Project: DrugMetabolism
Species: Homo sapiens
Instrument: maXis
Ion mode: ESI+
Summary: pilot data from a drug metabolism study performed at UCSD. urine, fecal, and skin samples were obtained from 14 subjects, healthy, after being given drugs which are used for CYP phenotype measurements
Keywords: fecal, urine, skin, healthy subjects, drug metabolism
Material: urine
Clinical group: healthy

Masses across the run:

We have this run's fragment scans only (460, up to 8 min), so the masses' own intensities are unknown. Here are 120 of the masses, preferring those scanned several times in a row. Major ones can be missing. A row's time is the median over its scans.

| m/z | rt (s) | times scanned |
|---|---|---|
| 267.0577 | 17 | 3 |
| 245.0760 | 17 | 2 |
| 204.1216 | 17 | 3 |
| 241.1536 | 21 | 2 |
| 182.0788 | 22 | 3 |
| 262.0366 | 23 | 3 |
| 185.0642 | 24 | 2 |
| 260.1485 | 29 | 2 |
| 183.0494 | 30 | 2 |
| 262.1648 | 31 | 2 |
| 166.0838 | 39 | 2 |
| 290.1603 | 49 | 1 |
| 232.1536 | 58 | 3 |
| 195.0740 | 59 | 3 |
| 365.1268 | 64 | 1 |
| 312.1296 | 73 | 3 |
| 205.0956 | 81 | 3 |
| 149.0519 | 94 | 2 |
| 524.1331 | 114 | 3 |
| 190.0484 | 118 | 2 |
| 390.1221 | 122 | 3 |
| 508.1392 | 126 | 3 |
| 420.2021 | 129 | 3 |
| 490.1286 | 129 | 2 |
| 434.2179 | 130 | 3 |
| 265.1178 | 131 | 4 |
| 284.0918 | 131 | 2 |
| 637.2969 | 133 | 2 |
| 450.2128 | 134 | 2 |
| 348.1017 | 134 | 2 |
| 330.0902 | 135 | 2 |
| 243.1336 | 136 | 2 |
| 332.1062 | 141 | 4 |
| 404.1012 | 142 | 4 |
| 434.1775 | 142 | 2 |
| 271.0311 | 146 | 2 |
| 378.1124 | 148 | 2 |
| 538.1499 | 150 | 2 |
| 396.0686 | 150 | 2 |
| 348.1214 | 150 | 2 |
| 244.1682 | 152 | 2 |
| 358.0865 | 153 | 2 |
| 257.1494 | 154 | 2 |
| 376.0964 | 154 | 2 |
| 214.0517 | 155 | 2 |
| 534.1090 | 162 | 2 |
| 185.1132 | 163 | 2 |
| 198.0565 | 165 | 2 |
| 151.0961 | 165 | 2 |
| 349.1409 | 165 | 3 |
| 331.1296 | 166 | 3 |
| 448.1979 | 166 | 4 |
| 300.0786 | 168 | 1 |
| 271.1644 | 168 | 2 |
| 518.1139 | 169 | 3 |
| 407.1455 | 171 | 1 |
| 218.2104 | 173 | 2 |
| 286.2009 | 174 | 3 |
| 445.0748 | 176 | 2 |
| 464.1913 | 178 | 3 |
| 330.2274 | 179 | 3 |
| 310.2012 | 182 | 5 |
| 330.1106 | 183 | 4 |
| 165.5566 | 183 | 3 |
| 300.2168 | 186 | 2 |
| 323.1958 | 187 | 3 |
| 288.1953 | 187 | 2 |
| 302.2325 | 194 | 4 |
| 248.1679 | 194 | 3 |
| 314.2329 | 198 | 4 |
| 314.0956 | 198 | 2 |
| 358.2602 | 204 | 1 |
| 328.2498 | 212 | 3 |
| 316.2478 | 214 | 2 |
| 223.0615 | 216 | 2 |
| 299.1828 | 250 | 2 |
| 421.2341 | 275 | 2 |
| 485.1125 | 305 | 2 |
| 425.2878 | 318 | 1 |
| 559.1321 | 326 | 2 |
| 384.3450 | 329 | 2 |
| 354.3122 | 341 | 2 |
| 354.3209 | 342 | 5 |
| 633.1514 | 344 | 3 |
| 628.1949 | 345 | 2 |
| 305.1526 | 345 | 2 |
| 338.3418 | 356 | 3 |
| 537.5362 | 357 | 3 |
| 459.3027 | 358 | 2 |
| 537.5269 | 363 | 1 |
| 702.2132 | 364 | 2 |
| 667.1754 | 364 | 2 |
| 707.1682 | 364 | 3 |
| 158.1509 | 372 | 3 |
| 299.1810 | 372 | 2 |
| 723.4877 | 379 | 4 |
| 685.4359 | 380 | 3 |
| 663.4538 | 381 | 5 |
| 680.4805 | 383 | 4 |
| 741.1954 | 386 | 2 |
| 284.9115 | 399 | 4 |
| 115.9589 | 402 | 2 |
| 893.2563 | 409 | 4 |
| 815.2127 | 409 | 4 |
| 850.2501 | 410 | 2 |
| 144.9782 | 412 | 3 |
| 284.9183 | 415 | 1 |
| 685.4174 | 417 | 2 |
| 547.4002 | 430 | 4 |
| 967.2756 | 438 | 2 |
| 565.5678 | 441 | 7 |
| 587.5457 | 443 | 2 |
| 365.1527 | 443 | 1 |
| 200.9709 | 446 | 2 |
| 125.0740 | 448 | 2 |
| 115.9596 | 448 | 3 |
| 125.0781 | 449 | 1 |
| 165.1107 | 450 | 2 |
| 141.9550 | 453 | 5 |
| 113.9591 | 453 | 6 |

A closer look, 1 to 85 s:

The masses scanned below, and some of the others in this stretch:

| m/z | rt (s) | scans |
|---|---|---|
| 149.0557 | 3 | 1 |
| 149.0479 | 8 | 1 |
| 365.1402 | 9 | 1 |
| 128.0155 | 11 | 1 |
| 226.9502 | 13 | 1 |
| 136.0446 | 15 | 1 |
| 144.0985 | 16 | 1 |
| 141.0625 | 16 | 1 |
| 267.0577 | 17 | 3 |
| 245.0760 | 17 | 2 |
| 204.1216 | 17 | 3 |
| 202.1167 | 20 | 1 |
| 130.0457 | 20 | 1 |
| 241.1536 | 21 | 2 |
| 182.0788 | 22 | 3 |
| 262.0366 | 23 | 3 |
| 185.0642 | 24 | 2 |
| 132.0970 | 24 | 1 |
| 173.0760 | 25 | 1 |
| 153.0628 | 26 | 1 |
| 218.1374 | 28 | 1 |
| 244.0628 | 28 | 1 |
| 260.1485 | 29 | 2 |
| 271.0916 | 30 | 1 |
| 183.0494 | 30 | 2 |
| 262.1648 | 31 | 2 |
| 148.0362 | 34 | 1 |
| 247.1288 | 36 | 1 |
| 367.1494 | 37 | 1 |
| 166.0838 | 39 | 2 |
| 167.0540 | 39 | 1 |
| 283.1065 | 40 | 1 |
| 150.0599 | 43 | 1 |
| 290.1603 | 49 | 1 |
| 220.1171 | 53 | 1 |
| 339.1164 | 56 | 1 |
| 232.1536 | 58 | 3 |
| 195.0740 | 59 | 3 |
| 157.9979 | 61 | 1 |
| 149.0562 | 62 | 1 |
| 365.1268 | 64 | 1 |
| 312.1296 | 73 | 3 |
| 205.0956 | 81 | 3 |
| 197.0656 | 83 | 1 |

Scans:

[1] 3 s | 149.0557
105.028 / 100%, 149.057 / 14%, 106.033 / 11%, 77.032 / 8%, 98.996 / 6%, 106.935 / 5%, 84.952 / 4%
Ion formula probably C7H10NaO2+. A better scan would help confirm this. Much of the strong signal is not assigned to this ion.

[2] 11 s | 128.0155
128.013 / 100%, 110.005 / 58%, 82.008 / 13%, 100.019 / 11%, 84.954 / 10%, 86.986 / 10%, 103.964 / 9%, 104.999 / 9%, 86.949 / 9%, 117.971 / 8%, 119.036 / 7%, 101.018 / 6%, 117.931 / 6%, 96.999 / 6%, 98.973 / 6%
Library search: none. Candidate ion formulas, none certain: C5H6NOS+, score 0.10. Mass differences fit H2O to 110.005, CO to 100.019.

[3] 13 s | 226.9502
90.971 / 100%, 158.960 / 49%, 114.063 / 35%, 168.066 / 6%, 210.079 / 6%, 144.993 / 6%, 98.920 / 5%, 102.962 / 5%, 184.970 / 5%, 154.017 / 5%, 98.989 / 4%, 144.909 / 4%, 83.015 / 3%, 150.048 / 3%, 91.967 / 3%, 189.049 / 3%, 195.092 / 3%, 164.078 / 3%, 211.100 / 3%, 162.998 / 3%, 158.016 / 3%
Likely salt cluster ion. A better scan would help confirm this.

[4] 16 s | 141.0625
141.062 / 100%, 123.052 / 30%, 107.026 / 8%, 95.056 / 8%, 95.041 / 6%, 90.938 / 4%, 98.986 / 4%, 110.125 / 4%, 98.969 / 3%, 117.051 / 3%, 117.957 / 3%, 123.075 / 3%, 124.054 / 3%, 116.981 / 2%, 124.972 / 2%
Ion formula C4H10N2NaO2+; adduct and structure open. A better scan would help confirm this.

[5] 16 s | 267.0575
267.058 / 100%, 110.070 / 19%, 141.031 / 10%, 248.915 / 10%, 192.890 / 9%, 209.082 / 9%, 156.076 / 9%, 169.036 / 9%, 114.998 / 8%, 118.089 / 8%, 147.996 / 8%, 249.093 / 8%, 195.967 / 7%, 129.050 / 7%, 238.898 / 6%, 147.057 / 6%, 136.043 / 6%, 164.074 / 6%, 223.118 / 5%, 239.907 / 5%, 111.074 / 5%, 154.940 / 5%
Ion formula C9H12N2NaO6+; adduct and structure open. Another ion of the same compound would help confirm this.

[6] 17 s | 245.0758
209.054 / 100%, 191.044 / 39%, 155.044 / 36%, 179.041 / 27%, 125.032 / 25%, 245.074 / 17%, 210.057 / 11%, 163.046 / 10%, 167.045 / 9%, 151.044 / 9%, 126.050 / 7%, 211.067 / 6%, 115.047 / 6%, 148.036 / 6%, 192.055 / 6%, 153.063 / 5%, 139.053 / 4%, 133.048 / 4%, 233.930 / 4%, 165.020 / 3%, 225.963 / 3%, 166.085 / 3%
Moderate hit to Pseudouridine, OCC1OC(c2cnc(O)nc2O)C(O)C1O; C9H12N2O6 as [M+H]+. The formula is firmer than the structure. (Nucleosides, nucleotides, and analogues > Nucleoside and nucleotide analogues).
Peak formulas, by exact mass:
- 245.074 C9H13N2O6+ precursor
- 209.054 C9H9N2O4+ loss of 2 H2O
- 191.044 C9H7N2O3+ loss of 3 H2O
- 167.045 C7H7N2O3+ loss of C2H6O3
- 155.044 C6H7N2O3+ loss of C3H6O3

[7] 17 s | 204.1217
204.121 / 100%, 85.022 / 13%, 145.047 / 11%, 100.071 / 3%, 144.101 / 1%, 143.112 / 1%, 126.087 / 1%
Ion formula C9H18NO4+; adduct and structure open.

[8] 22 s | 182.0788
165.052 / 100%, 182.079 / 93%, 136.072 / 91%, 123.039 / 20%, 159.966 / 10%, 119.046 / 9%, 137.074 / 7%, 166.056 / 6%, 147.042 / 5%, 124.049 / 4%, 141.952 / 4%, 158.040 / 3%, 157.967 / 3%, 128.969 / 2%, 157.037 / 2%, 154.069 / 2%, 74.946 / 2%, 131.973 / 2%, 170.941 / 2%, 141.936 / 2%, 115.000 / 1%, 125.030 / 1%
Ion formula probably C7H13NNaO3+. A better scan would help confirm this.
Peak formulas, by exact mass:
- 182.079 C7H13NNaO3+ precursor
- 165.052 C7H10NaO3+ loss of NH3
- 136.072 C6H11NNaO+ loss of CH2O2
- 119.046 C6H8NaO+ loss of CH5NO2

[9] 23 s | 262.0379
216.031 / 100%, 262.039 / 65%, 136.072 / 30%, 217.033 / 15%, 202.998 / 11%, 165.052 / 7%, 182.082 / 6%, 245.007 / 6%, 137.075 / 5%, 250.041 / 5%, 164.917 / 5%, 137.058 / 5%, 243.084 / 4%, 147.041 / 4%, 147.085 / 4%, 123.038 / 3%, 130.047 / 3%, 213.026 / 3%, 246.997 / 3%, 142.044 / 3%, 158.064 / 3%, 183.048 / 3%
Likely tyrosine O-sulfate, NC(Cc1ccc(OS(=O)(=O)O)cc1)C(=O)O (C9H11NO6S, [M+H]+). Class: Carboxylic acids and derivatives.
Possible structures for C9H11NO6S [M+H]+ (probability):
- 0.71 tyrosine O-sulfate, NC(Cc1ccc(OS(=O)(=O)O)cc1)C(=O)O
- 0.29 other
Peak formulas, by exact mass:
- 262.039 C9H12NO6S+ precursor
- 216.031 C8H10NO4S+ loss of CH2O2
- 202.998 C7H7O5S+ loss of C2H5NO
- 182.082 C9H12NO3+ loss of SO3
- 137.058 C8H9O2+

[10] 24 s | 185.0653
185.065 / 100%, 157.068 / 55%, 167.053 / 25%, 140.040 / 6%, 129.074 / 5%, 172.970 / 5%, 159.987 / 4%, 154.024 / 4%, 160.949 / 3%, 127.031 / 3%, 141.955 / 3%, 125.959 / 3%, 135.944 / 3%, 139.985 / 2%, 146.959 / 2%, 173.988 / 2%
Ion formula probably C6H9N4O3+. May be an in-source fragment.

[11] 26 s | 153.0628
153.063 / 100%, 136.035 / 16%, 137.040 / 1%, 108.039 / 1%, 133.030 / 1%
Ion formula probably C5H10N2NaO2+. A better scan would help confirm this.
Peak formulas, by exact mass:
- 153.063 C5H10N2NaO2+ precursor
- 136.035 C5H7NNaO2+ loss of NH3

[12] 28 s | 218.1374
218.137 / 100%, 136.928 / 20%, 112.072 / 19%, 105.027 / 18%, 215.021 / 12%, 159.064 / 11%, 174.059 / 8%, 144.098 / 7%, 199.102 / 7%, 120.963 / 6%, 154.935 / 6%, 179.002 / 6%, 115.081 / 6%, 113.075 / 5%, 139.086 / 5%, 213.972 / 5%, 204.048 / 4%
Ion formula C10H20NO4+; adduct and structure open. A better scan would help confirm this.

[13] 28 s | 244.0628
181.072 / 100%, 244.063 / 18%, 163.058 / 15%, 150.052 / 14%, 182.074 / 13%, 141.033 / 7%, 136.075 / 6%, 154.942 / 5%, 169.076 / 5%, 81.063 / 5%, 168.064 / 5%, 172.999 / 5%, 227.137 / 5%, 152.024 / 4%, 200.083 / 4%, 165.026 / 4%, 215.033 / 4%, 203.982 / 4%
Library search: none. Candidate ion formulas, none certain: C10H14NO4S+, score 0.12.

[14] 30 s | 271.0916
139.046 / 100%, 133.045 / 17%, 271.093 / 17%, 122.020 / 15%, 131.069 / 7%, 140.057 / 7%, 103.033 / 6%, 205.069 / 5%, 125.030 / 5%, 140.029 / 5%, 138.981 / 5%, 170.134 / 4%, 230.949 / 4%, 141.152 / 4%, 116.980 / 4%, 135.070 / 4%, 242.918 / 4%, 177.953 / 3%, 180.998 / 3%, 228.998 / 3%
Likely formula C11H14N2O6 ([M+H]+, ion C11H15N2O6+). A better scan would help confirm this.
Possible structures for C11H14N2O6 [M+H]+ (probability):
- 0.13 1 Beta-ribofuranosylpyridin-4-one 3-carboxamide, NC(=O)c1cn(C2OC(CO)C(O)C2O)ccc1=O
- 0.05 NC(=O)c1cccn(C2OC(CO)C(O)C2O)c1=O
- 0.82 other
Peak formulas, by exact mass:
- 271.093 C11H15N2O6+ precursor
- 205.069 C8H13O6+ loss of C3H2N2
- 131.069 C6H11O3+

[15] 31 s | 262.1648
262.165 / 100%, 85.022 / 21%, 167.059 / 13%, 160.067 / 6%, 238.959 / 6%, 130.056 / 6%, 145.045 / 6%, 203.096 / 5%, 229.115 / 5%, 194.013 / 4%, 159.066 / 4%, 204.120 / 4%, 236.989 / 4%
Ion formula probably C12H24NO5+. A better scan would help confirm this.

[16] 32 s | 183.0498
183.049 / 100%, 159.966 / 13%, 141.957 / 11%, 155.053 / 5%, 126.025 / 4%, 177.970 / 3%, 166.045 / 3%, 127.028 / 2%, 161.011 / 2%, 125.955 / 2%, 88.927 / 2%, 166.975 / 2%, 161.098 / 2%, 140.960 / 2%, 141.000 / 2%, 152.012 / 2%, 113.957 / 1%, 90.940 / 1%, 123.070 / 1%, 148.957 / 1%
Ion formula probably C6H7N4O3+. A better scan would help confirm this.

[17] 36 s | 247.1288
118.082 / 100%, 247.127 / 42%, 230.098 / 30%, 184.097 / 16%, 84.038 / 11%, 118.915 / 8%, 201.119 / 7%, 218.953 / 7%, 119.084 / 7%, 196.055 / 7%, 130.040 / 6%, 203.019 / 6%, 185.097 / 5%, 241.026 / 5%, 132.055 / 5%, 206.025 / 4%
Ion formula C10H19N2O5+; adduct and structure open.

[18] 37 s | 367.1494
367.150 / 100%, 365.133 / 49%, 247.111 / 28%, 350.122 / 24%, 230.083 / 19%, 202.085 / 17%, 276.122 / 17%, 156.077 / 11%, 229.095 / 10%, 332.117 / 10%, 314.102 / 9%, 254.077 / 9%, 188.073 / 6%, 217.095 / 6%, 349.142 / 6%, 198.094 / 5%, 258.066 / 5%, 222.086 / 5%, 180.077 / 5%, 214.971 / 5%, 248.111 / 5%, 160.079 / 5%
Ion formula probably C17H23N2O7+. A better scan would help confirm this.
Peak formulas, by exact mass:
- 367.150 C17H23N2O7+ precursor
- 350.122 C17H20NO7+ loss of NH3
- 314.102 C17H16NO5+ loss of 2 H2O + NH3
- 276.122 C15H18NO4+ loss of C2H5NO3
- 248.111 C10H18NO6+
- 229.095 C13H13N2O2+
- 217.095 C12H13N2O2+
- 202.085 C12H12NO2+

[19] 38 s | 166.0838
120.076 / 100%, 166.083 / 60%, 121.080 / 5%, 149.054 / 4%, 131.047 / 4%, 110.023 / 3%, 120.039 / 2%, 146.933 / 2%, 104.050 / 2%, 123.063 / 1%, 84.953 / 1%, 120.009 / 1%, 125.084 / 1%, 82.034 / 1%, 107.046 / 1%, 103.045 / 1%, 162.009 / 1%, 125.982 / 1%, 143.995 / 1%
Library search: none. Candidate ion formulas, none certain: C4H12N3O4+, score 0.52. Top candidate: [M+H]+ of C4H11N3O4. Assuming C4H12N3O4+: peaks explained: 149.054 C4H9N2O4+, 120.076 C3H10N3O2+.

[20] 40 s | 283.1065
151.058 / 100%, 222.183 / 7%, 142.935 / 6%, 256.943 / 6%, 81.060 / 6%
Ion formula C11H15N4O5+; adduct and structure open. A better scan would help confirm this.

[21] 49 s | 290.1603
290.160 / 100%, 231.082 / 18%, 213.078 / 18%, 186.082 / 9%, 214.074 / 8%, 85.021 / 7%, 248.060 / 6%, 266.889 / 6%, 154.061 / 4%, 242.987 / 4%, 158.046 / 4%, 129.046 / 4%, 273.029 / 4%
Ion formula C13H24NO6+; adduct and structure open. A better scan would help confirm this.

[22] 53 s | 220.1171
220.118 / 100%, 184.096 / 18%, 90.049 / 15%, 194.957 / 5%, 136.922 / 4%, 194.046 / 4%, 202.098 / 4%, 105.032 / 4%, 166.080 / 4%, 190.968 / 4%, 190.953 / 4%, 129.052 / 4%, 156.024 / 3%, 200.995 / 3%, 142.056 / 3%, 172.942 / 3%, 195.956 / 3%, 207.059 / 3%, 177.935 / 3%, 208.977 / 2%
Ion formula C9H18NO5+; adduct and structure open. A better scan would help confirm this.

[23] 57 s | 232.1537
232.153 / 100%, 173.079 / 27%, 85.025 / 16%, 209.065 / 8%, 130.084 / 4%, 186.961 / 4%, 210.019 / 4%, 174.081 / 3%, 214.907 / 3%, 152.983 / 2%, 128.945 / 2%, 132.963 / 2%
Ion formula C11H22NO4+; adduct and structure open.

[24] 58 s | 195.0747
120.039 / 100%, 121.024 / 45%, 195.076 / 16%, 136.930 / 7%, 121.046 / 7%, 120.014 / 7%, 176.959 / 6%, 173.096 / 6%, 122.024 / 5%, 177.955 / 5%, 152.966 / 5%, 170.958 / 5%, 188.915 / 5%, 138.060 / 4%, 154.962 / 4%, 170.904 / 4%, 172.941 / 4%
Ion formula C9H11N2O3+; adduct and structure open. A better scan would help confirm this. Much of the strong signal is not assigned to this ion.

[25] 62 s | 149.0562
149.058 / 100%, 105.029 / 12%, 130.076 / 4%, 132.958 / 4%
Ion formula probably C7H10NaO2+. A better scan would help confirm this.

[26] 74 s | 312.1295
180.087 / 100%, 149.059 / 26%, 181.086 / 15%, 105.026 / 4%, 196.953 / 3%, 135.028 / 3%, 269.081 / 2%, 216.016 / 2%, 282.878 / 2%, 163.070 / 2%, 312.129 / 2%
Tentatively N2,N2-Dimethylguanosine, CN(C)c1nc2c(ncn2C2OC(CO)C(O)C2O)c(=O)[nH]1 or a related isomer (C12H17N5O5, [M+H]+).
Possible structures for C12H17N5O5 [M+H]+ (probability):
- 0.48 N2,N2-Dimethylguanosine, CN(C)c1nc2c(ncn2C2OC(CO)C(O)C2O)c(=O)[nH]1
- 0.52 other
Peak formulas, by exact mass:
- 312.129 C12H18N5O5+ precursor
- 180.087 C7H10N5O+
- 149.059 C9H9O2+

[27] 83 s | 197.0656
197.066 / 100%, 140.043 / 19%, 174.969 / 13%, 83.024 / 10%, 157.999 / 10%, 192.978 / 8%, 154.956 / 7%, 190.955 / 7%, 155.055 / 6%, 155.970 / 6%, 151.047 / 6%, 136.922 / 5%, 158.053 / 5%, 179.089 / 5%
Ion formula probably C7H9N4O3+. A better scan would help confirm this.

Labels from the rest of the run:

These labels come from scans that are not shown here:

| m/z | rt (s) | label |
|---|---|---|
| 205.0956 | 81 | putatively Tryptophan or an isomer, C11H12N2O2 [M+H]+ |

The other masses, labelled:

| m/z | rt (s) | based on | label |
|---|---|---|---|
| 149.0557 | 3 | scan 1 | tentatively C7H10NaO2+ (the spectrum may be mixed) |
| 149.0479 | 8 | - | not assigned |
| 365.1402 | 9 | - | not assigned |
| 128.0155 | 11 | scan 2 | not assigned |
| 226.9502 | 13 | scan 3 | probably a salt cluster ion |
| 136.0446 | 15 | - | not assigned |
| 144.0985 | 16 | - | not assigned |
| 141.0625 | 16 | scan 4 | probably C4H10N2NaO2+ |
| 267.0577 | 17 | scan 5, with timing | probably [M+Na]+ of the molecule that gives 245.0760 (tentatively Pseudouridine or an isomer) |
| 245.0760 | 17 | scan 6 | tentatively Pseudouridine or an isomer, C9H12N2O6 [M+H]+ |
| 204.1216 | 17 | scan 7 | probably C9H18NO4+ |
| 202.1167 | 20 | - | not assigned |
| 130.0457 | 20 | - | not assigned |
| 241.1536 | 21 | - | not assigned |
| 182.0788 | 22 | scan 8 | tentatively C7H13NNaO3+ |
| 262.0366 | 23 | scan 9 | likely tyrosine O-sulfate, C9H11NO6S [M+H]+ |
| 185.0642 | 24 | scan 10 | tentatively C6H9N4O3+ |
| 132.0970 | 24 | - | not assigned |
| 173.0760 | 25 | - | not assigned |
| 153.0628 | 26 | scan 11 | tentatively C5H10N2NaO2+ |
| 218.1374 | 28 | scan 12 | probably C10H20NO4+ |
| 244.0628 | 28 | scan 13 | not assigned |
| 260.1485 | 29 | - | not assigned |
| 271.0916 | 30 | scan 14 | probably C11H14N2O6 [M+H]+ |
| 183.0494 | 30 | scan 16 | tentatively C6H7N4O3+ |
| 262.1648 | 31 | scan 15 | tentatively C12H24NO5+ |
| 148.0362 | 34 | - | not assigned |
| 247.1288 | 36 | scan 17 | probably C10H19N2O5+ |
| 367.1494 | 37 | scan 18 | tentatively C17H23N2O7+ |
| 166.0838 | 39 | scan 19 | not assigned |
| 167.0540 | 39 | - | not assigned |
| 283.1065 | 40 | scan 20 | probably C11H15N4O5+ |
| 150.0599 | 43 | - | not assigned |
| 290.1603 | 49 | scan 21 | probably C13H24NO6+ |
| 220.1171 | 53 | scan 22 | probably C9H18NO5+ |
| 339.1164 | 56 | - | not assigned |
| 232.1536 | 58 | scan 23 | probably C11H22NO4+ |
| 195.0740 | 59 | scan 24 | probably C9H11N2O3+ (the spectrum may be mixed) |
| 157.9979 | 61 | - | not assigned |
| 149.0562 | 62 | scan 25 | tentatively C7H10NaO2+ |
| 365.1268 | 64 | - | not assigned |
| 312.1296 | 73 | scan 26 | tentatively N2,N2-Dimethylguanosine or an isomer, C12H17N5O5 [M+H]+ |
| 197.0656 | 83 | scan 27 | tentatively C7H9N4O3+ |

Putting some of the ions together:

- At 17 s, 2 masses probably come from one molecule, tentatively Pseudouridine or an isomer (C9H12N2O6): 245.0760 [M+H]+ and 267.0577 [M+Na]+.